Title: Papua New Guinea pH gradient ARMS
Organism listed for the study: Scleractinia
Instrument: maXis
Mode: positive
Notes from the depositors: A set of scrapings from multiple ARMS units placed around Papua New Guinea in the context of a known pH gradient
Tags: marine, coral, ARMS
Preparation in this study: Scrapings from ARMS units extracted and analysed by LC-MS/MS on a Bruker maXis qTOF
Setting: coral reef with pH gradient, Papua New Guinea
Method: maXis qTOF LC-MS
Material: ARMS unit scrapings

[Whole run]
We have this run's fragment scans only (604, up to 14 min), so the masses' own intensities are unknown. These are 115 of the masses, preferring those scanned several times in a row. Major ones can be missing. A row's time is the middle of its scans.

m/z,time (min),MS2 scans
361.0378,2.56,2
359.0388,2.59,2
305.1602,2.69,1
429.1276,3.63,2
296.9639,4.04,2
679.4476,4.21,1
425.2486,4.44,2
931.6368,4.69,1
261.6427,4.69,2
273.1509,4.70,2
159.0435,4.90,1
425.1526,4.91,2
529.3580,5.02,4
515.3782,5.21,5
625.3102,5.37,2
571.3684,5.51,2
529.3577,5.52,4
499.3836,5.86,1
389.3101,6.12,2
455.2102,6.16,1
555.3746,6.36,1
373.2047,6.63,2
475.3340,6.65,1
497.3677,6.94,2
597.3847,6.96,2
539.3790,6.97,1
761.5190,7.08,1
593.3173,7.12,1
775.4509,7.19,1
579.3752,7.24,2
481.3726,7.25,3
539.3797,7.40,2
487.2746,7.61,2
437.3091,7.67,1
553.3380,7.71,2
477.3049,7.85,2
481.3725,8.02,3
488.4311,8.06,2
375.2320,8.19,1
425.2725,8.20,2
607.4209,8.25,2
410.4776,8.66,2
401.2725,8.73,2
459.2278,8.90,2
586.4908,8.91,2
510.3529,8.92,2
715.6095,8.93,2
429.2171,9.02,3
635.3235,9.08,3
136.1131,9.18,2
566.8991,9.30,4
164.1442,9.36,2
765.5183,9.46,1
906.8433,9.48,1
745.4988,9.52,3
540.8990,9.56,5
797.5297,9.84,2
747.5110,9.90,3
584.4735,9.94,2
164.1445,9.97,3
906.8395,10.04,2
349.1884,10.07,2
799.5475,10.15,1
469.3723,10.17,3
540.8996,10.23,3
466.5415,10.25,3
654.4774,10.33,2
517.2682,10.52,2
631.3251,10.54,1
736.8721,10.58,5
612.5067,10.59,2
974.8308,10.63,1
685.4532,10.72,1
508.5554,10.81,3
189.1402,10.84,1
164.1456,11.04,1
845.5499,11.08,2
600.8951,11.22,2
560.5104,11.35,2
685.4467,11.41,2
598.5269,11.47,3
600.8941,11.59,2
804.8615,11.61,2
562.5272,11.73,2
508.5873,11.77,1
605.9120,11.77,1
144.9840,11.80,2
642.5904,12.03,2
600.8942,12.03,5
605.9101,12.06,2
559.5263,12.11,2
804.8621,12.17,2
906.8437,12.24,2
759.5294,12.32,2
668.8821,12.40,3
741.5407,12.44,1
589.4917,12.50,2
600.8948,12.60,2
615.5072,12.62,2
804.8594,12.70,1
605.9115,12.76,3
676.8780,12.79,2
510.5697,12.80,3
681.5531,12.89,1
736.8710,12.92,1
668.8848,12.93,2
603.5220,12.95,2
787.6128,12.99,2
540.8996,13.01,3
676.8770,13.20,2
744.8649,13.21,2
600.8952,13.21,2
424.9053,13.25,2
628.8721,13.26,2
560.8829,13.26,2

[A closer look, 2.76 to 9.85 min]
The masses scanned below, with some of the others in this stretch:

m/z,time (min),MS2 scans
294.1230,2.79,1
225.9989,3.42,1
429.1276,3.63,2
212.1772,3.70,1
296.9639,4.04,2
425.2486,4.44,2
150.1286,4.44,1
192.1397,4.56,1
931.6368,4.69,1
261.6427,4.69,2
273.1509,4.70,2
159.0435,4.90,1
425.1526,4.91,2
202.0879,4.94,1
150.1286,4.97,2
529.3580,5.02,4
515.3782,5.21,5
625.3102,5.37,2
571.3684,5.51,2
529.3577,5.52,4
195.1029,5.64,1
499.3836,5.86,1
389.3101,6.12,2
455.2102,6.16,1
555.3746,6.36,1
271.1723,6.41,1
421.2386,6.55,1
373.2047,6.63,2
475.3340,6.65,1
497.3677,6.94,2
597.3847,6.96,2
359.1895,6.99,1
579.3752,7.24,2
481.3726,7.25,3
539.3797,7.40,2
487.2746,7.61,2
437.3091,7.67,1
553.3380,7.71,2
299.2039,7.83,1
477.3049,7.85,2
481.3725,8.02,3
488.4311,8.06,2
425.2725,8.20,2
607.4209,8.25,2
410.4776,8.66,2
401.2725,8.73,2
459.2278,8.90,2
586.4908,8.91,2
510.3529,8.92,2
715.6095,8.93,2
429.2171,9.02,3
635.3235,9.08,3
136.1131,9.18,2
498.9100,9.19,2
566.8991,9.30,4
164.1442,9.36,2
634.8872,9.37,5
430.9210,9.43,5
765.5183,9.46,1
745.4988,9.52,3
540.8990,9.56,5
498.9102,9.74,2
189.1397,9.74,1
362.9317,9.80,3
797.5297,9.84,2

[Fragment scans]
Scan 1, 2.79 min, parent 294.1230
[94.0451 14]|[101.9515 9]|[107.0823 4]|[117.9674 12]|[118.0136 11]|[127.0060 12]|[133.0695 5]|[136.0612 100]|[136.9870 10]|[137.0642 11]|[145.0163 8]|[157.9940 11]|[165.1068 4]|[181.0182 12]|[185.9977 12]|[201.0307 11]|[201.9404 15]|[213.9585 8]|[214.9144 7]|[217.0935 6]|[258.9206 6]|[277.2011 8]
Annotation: C12H16N5O4+; most likely C12H15N5O4 as [M+H]+. No structure assigned. This scan alone may not settle the call.
Chance of each structure for C12H15N5O4 [M+H]+: COC(=O)C1CC(n2cnc3c(N)ncnc32)OC1CO: 17% | not listed: 83%
Assigned peaks: 107.0823: C3H11N2O2+ | 217.0935: C7H13N4O4+ (loss of C5H3N)

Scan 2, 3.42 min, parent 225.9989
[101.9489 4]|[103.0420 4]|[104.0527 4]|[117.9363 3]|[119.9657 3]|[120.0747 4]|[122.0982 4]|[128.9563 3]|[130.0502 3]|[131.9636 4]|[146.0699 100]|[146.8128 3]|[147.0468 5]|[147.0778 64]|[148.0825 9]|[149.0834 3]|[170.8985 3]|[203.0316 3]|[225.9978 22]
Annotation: Tentative composition C8H9BrN3+.
Assigned peaks: 146.0699: C8H8N3+ (loss of HBr) | 225.9978: C8H9BrN3+ (precursor)

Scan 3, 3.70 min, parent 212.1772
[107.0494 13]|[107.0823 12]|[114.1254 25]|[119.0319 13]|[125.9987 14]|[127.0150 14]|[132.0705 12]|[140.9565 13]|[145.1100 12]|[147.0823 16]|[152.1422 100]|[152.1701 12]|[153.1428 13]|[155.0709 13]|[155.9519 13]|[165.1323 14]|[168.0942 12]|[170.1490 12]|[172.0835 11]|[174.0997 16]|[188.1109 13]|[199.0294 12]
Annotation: Tentative composition C11H22N3O+. This scan alone may not settle the call. Much of the strong signal is not assigned to this ion.

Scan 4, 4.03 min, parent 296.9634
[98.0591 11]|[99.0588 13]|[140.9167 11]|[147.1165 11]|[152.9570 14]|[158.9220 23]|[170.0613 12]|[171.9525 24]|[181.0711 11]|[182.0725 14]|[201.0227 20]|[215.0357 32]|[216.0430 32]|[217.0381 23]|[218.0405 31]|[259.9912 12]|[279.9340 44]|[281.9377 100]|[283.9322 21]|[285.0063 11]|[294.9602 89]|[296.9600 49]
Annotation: Likely inorganic or metal-containing ion. This scan alone may not settle the call.

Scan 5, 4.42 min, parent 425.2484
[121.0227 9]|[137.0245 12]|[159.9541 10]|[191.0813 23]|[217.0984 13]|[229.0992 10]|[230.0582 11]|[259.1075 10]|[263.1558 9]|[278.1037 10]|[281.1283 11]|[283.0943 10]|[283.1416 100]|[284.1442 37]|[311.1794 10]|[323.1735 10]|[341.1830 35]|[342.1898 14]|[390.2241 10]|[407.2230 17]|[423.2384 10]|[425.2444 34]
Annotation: Tentative composition C25H33N2O4+. This scan alone may not settle the call.
Assigned peaks: 121.0227: C2H5N2O4+ | 137.0245: C7H5O3+ | 191.0813: C10H11N2O2+ | 259.1075: C14H15N2O3+ | 263.1558: C18H19N2+ | 281.1283: C17H17N2O2+ | 283.0943: C17H15O4+ | 283.1416: C17H19N2O2+ | 311.1794: C24H23+ | 323.1735: C20H23N2O2+ | 341.1830: C20H25N2O3+ (loss of C5H8O)

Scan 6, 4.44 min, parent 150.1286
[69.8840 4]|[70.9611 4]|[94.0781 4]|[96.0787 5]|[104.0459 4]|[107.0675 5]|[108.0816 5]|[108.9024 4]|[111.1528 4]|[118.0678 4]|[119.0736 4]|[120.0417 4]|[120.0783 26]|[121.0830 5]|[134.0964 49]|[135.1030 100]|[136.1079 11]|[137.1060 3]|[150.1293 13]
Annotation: Tentative composition C10H16N+. This scan alone may not settle the call.
Assigned peaks: 96.0787: C6H10N+ (loss of C4H6) | 108.0816: C7H10N+ (loss of C3H6) | 134.0964: C9H12N+ (loss of CH4)

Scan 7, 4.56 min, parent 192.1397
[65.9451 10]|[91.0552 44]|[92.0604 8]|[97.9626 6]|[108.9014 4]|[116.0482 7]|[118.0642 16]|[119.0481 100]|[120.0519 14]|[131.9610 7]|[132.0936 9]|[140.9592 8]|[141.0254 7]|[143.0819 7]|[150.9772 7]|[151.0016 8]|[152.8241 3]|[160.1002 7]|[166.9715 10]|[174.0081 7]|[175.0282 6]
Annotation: C12H18NO+; most likely C12H17NO as [M+H]+. No structure assigned. This scan alone may not settle the call.
Chance of each structure for C12H17NO [M+H]+: DEET, CCN(CC)C(=O)c1cccc(C)c1: 35% | not listed: 65%
Assigned peaks: 91.0552: C7H7+ | 118.0642: C8H8N+ (loss of C4H10O) | 119.0481: C8H7O+ (loss of C4H11N)

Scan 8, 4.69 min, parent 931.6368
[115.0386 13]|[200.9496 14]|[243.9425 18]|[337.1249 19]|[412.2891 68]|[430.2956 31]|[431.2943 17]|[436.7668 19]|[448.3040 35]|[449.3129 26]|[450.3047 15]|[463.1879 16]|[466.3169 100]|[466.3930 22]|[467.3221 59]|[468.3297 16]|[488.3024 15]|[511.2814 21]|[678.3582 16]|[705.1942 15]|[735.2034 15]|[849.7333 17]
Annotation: Tentative composition C52H87N2O12+. This scan alone may not settle the call.
Assigned peaks: 115.0386: C5H7O3+ | 412.2891: C19H42NO8+ | 430.2956: C26H40NO4+ | 448.3040: C26H42NO5+ | 450.3047: C22H44NO8+ | 466.3169: C26H44NO6+ | 466.3930: C28H52NO4+

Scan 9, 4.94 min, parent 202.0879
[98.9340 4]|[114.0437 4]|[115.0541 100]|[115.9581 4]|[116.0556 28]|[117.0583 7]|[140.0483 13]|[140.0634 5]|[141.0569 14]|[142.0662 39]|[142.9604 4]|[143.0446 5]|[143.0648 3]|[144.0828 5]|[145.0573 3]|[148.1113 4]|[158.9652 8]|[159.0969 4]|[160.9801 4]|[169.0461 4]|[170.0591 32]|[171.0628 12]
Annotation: C12H12NO2+; most likely C12H11NO2 as [M+H]+. No structure assigned. This scan alone may not settle the call.
Assigned peaks: 115.0541: C9H7+ (loss of C3H5NO2) | 140.0483: C10H6N+ (loss of C2H6O2) | 142.0662: C10H8N+ (loss of C2H4O2) | 170.0591: C11H8NO+ (loss of CH4O)

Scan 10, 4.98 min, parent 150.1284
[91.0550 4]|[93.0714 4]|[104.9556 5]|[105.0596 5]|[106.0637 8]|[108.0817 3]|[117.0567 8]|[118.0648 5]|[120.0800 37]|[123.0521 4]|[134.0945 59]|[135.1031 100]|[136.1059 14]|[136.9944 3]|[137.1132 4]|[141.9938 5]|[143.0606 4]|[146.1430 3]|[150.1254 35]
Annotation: The ion is C10H16N+. Likely class: Pyridines and derivatives. This scan alone may not settle the call.
Assigned peaks: 91.0550: C7H7+ (loss of C3H9N) | 106.0637: C7H8N+ (loss of C3H8) | 120.0800: C8H10N+ (loss of C2H6) | 134.0945: C9H12N+ (loss of CH4) | 150.1254: C10H16N+ (precursor)

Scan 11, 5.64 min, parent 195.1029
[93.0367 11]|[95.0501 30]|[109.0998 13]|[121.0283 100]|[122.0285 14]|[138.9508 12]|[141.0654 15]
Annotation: C11H15O3+; most likely C11H14O3 as [M+H]+. No structure assigned.
Chance of each structure for C11H14O3 [M+H]+: Isobutyl salicylate, CC(C)COC(=O)c1ccccc1O: 13% | Butyl paraben, CCCCOC(=O)c1ccc(O)cc1: 7% | Butyl salicylate, CCCCOC(=O)c1ccccc1O: 4% | not listed: 76%
Assigned peaks: 95.0501: C6H7O+ | 109.0998: C8H13+ (loss of C3H2O3) | 121.0283: C7H5O2+ (loss of C4H10O)

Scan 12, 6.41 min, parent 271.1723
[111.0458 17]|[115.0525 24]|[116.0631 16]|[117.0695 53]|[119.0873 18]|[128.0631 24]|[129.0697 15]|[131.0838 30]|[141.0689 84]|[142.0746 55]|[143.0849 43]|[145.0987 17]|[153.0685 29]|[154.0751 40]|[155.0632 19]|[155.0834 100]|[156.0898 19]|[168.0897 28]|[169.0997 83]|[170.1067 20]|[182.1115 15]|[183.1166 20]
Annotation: Tentative composition C18H23O2+.
Assigned peaks: 115.0525: C9H7+ | 117.0695: C9H9+ | 129.0697: C10H9+ | 131.0838: C10H11+ | 141.0689: C11H9+ | 143.0849: C11H11+ | 153.0685: C12H9+ | 155.0834: C12H11+ | 169.0997: C13H13+ | 183.1166: C14H15+ (loss of C4H8O2)

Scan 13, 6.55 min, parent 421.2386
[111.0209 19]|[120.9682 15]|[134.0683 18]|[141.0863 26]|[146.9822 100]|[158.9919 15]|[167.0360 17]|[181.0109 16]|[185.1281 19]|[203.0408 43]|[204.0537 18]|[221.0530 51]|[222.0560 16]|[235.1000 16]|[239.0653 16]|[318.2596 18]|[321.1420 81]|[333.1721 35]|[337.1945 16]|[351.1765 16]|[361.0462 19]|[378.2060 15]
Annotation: Tentatively Tri(butoxyethyl)phosphate, CCCCOCCOP(=O)(OCCOCCCC)OCCOCCCC (C18H39O7P, [M+Na]+).

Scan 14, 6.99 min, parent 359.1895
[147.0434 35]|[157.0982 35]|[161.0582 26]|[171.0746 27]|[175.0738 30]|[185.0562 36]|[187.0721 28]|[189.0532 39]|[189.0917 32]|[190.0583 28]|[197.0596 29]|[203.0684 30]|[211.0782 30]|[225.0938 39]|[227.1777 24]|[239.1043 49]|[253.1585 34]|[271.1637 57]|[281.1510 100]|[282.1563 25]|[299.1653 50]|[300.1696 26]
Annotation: Tentative composition C21H27O5+. This scan alone may not settle the call. Much of the strong signal is not assigned to this ion.

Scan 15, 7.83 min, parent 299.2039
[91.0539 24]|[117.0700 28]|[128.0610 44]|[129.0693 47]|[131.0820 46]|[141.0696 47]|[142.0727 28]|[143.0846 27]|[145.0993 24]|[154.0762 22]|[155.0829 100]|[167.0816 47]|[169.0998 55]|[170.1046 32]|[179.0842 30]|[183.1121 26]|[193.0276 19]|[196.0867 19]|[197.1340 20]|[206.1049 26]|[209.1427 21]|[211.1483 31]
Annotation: Tentative composition C20H27O2+. Much of the strong signal is not assigned to this ion.

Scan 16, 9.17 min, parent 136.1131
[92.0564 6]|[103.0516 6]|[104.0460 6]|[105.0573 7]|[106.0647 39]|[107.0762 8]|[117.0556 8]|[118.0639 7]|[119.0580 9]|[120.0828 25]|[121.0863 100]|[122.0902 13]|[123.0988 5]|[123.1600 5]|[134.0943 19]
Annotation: The ion is C9H14N+. This scan alone may not settle the call. Much of the strong signal is not assigned to this ion.

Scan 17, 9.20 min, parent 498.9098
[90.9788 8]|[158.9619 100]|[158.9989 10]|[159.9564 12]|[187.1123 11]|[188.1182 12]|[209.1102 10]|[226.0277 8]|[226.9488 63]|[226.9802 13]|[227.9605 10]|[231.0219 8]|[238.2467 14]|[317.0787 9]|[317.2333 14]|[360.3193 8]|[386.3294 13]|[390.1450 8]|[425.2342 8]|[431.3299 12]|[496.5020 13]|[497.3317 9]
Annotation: Likely inorganic or metal-containing ion. This scan alone may not settle the call.

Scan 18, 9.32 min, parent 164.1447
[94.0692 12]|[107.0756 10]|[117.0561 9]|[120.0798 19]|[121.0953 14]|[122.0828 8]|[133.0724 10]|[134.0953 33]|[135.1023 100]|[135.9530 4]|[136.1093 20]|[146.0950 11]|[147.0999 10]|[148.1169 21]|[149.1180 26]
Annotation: Tentative composition C11H18N+. This scan alone may not settle the call.
Assigned peaks: 120.0798: C8H10N+ (loss of C3H8) | 134.0953: C9H12N+ (loss of C2H6)

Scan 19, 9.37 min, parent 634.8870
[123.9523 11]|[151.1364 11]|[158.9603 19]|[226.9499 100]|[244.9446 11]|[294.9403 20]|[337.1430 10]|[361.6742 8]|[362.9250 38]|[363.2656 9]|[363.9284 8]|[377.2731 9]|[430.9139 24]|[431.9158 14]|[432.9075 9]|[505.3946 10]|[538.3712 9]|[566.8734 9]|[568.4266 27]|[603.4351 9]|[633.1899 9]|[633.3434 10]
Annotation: Likely inorganic or metal-containing ion. This scan alone may not settle the call.

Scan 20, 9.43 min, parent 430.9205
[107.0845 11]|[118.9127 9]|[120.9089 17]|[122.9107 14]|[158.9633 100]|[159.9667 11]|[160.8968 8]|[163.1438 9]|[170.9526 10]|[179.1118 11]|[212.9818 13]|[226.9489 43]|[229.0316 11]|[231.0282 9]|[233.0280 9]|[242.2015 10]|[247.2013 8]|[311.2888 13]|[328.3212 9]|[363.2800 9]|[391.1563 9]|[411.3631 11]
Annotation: Likely inorganic or metal-containing ion. This scan alone may not settle the call.

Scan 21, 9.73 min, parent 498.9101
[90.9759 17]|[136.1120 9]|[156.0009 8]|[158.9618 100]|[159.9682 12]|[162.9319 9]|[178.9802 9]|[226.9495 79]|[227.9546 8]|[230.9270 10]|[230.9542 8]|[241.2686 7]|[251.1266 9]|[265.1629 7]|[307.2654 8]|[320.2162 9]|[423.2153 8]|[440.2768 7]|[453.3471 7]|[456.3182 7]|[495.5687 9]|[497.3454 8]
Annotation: Likely inorganic or metal-containing ion.

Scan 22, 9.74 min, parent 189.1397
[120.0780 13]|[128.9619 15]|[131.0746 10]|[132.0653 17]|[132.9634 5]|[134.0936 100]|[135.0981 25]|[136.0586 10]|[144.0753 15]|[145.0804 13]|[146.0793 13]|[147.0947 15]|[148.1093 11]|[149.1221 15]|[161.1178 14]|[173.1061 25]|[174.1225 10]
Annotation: Tentative composition C12H17N2+. This scan alone may not settle the call. Much of the strong signal is not assigned to this ion.

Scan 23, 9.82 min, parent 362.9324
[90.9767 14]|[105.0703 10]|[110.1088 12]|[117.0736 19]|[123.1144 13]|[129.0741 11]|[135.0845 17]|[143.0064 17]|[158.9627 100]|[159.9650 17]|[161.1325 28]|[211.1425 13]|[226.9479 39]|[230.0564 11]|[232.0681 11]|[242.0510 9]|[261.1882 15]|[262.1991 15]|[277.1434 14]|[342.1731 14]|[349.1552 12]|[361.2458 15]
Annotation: Likely inorganic or metal-containing ion. This scan alone may not settle the call.

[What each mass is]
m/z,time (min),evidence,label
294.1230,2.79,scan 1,probably C12H15N5O4 [M+H]+
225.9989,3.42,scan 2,tentatively C8H9BrN3+
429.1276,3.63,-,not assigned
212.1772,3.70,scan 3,tentatively C11H22N3O+ (the spectrum may be mixed)
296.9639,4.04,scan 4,probably an inorganic or metal-containing ion
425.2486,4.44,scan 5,tentatively C25H33N2O4+
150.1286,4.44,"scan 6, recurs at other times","tentatively C10H16N+ (perhaps background, or a peak's tail)"
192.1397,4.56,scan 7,probably C12H17NO [M+H]+
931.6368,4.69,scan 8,tentatively C52H87N2O12+
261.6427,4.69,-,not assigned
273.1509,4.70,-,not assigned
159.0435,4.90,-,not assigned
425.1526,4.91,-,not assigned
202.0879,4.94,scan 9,probably C12H11NO2 [M+H]+
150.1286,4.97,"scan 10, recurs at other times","probably C10H16N+ (perhaps background, or a peak's tail)"
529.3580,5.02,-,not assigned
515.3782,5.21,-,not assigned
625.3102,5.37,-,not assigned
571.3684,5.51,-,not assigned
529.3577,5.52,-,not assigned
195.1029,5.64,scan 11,probably C11H14O3 [M+H]+
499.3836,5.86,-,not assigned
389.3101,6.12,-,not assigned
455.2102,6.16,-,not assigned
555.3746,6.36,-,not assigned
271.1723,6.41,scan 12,tentatively C18H23O2+
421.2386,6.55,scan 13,"tentatively Tri(butoxyethyl)phosphate, C18H39O7P [M+Na]+, usually a lab contaminant"
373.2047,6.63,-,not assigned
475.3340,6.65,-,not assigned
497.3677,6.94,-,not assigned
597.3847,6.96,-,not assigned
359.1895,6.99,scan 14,tentatively C21H27O5+ (the spectrum may be mixed)
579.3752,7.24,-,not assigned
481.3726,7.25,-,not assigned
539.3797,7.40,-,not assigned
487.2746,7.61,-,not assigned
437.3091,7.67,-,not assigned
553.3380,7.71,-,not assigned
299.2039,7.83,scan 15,tentatively C20H27O2+ (the spectrum may be mixed)
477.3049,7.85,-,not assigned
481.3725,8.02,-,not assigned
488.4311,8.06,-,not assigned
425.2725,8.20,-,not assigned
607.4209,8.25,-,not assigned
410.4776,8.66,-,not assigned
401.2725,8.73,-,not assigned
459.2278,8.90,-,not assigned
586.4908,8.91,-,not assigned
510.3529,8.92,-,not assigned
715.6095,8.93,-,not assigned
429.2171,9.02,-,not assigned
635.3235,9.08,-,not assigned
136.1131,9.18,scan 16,probably C9H14N+ (the spectrum may be mixed)
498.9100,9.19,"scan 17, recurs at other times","probably an inorganic or metal-containing ion (perhaps background, or a peak's tail)"
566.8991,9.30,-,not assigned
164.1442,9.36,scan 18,tentatively C11H18N+
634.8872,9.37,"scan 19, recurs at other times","probably an inorganic or metal-containing ion (perhaps background, or a peak's tail)"
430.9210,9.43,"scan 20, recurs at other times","probably an inorganic or metal-containing ion (perhaps background, or a peak's tail)"
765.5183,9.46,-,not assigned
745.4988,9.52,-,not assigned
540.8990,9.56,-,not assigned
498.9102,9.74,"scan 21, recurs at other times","probably an inorganic or metal-containing ion (perhaps background, or a peak's tail)"
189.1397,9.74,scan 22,tentatively C12H17N2+ (the spectrum may be mixed)
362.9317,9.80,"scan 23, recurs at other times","probably an inorganic or metal-containing ion (perhaps background, or a peak's tail)"
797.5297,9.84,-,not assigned